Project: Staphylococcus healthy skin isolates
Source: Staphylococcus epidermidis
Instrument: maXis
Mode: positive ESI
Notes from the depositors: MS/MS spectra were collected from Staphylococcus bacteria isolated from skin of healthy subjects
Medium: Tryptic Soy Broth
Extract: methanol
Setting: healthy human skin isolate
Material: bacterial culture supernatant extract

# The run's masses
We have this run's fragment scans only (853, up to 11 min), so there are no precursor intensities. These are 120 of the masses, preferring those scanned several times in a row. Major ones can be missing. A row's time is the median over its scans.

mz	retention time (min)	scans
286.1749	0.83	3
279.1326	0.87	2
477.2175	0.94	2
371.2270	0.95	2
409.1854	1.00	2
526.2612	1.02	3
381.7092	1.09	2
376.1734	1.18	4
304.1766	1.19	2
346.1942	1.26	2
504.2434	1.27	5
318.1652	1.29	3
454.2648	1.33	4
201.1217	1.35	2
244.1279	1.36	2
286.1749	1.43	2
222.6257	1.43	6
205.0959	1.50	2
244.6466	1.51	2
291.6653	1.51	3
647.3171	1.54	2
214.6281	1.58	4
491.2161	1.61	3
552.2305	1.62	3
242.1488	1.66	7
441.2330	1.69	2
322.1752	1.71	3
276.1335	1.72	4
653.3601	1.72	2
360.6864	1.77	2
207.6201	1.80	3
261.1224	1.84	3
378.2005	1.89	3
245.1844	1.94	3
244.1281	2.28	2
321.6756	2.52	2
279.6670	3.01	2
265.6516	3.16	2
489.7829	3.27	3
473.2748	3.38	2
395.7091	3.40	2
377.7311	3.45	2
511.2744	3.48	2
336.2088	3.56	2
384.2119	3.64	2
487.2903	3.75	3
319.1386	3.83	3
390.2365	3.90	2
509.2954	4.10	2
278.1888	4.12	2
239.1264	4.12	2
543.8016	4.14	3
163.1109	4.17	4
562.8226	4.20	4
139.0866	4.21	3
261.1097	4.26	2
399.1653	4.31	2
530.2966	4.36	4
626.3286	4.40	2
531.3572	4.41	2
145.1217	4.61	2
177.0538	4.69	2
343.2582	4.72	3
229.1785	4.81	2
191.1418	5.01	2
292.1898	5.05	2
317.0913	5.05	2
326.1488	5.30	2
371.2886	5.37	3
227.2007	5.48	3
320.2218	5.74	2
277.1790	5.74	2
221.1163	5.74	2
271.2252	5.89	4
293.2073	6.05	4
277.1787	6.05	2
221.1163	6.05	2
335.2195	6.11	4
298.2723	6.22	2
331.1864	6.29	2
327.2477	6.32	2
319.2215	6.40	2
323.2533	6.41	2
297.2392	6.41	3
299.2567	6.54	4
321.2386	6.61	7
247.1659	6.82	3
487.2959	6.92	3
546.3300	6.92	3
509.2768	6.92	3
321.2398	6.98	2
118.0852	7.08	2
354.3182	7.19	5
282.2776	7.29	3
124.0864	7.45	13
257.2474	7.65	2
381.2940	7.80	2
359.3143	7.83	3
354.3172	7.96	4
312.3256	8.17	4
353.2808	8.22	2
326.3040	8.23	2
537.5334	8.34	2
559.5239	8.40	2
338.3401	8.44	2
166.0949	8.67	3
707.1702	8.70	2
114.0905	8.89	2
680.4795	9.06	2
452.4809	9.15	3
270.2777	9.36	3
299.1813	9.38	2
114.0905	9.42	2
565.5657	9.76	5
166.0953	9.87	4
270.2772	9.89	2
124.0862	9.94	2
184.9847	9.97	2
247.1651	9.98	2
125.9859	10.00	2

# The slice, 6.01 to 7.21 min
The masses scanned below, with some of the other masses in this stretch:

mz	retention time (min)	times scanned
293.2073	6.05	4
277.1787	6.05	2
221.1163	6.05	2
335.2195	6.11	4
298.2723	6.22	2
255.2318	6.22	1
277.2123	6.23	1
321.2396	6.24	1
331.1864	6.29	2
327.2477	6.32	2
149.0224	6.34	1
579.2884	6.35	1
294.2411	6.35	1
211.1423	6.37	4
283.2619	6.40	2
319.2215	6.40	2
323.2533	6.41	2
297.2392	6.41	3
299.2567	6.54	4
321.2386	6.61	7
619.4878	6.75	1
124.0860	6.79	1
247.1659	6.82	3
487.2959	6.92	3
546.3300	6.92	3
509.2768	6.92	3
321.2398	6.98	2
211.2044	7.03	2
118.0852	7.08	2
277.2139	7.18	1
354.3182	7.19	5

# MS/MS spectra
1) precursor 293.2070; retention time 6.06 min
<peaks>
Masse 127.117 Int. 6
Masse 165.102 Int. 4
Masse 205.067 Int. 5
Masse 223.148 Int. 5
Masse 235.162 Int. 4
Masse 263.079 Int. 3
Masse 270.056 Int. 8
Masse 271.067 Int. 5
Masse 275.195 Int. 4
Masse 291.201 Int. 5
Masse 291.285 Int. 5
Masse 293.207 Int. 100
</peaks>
Tentative composition C18H29O3+. A better scan would help confirm this.

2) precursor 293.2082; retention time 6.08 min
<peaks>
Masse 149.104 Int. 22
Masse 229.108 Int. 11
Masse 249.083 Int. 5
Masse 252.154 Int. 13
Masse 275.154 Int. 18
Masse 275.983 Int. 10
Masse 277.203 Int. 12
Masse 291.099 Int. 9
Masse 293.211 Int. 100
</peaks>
Tentative composition C18H29O3+. A better scan would help confirm this.

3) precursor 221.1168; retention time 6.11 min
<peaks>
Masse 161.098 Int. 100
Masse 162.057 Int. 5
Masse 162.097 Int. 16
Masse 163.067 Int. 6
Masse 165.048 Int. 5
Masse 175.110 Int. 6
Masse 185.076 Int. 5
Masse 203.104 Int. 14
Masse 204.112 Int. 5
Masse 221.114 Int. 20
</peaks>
Tentative composition C13H17O3+. A better scan would help confirm this. (p = 0.84).
Peak formulas, by exact mass:
m/z 161.098 C11H13O+ (C2H4O2 lost)
m/z 175.110 C12H15O+ (CH2O2 lost)

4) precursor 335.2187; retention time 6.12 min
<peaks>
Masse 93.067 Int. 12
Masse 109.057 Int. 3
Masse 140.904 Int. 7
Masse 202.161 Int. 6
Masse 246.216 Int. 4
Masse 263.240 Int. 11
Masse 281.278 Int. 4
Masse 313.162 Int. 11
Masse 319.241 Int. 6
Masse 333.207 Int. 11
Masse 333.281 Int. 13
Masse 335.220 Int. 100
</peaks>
Tentative composition C18H32NaO4+.

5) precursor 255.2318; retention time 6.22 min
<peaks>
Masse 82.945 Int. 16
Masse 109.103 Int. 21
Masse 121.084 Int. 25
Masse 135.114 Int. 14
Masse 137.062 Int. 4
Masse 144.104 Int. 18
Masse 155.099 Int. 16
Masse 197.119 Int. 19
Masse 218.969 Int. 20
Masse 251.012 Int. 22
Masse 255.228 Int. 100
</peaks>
By mass alone: 109.103 C8H13+. Formula: undetermined. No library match.

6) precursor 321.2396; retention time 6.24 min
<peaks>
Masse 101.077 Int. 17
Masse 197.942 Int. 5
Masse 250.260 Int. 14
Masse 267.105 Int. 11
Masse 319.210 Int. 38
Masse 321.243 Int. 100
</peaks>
Tentative composition C20H33O3+. A better scan would help confirm this.

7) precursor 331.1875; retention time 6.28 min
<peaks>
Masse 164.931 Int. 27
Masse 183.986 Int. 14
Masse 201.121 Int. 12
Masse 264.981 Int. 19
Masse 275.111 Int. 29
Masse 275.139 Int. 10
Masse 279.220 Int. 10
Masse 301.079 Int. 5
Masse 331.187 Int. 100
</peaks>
Tentative composition C20H27O4+. A better scan would help confirm this. Some main peaks are unassigned, so the spectrum may be mixed.

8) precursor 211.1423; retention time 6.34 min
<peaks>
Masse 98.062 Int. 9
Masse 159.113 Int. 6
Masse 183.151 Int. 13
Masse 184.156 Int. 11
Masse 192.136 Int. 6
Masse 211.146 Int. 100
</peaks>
Tentative composition C11H19N2O2+.

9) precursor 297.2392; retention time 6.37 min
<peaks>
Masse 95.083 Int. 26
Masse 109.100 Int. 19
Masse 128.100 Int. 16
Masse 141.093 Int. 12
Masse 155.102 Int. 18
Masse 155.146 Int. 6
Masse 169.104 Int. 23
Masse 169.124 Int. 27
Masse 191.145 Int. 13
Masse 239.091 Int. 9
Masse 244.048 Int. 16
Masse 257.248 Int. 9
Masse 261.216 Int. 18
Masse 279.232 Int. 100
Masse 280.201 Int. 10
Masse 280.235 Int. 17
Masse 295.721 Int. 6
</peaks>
Ion formula C18H33O3+; adduct and structure open. A better scan would help confirm this.

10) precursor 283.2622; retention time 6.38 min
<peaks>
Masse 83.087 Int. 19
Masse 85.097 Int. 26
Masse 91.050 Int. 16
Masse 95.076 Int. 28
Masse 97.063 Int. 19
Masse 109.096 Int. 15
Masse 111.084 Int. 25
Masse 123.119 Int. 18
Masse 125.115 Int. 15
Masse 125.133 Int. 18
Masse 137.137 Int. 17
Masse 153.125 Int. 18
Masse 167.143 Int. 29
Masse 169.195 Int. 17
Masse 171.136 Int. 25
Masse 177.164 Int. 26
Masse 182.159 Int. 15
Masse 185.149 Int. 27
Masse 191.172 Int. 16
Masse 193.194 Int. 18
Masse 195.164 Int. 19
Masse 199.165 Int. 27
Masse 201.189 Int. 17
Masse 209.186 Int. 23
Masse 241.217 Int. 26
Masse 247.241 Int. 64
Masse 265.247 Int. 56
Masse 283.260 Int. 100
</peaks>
Ion formula C18H35O2+; adduct and structure open. Some main peaks are unassigned, so the spectrum may be mixed.

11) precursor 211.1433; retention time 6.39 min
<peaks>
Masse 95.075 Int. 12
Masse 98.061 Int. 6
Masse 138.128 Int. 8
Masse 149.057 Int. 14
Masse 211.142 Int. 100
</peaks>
Tentative composition C11H19N2O2+.

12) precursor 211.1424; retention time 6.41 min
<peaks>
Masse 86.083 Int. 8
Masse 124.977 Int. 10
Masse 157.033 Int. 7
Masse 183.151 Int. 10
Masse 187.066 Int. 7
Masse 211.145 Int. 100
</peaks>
Ion formula C11H19N2O2+; adduct and structure open. A better scan would help confirm this.

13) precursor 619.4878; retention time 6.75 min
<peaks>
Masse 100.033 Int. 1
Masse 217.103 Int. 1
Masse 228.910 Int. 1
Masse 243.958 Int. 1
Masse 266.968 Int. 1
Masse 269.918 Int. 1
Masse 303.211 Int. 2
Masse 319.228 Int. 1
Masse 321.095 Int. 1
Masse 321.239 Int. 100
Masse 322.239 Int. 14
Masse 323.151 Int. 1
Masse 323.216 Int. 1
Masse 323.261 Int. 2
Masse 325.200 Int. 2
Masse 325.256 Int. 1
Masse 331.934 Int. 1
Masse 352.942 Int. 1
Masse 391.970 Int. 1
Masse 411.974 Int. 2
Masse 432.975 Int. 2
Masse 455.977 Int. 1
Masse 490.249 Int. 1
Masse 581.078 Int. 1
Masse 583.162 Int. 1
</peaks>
Tentative composition C36H68NaO6+. A better scan would help confirm this. (p = 0.79)

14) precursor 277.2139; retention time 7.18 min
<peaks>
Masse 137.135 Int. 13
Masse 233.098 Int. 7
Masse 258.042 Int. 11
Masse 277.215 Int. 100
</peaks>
Ion formula C16H30NaO2+; adduct and structure open. This ion alone may not settle the call.

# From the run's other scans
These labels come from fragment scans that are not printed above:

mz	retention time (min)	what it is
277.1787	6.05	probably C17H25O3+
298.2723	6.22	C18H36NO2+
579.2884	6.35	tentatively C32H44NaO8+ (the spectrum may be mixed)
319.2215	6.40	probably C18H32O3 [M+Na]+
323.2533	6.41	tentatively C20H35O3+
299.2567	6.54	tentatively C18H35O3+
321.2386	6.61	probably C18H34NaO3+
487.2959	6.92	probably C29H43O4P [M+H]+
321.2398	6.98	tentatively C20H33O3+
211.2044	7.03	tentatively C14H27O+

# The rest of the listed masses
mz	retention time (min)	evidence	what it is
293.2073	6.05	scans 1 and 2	tentatively C18H29O3+
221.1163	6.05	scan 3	tentatively C13H17O3+
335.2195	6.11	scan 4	tentatively C18H32NaO4+
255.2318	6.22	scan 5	unknown
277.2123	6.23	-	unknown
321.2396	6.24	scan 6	tentatively C20H33O3+
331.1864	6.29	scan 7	tentatively C20H27O4+ (the spectrum may be mixed)
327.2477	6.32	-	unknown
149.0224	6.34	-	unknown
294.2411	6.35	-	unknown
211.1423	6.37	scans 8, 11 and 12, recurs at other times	tentatively C11H19N2O2+ (perhaps background, or a peak's tail)
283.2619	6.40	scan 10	probably C18H35O2+ (the spectrum may be mixed)
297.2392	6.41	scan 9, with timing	probably [M+H]+ of the molecule that gives 319.2215 (C18H32O3)
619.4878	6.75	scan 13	tentatively C36H68NaO6+
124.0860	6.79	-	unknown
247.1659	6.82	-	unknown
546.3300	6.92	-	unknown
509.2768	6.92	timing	probably [M+Na]+ of the molecule that gives 487.2959 (C29H43O4P)
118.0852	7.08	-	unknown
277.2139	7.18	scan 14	probably C16H30NaO2+
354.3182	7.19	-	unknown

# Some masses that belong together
- At 6.40 min, 2 masses probably come from one molecule, C18H32O3: 319.2215 [M+Na]+ and 297.2392 [M+H]+.
- At 6.92 min, 2 masses probably come from one molecule, C29H43O4P: 487.2959 [M+H]+ and 509.2768 [M+Na]+.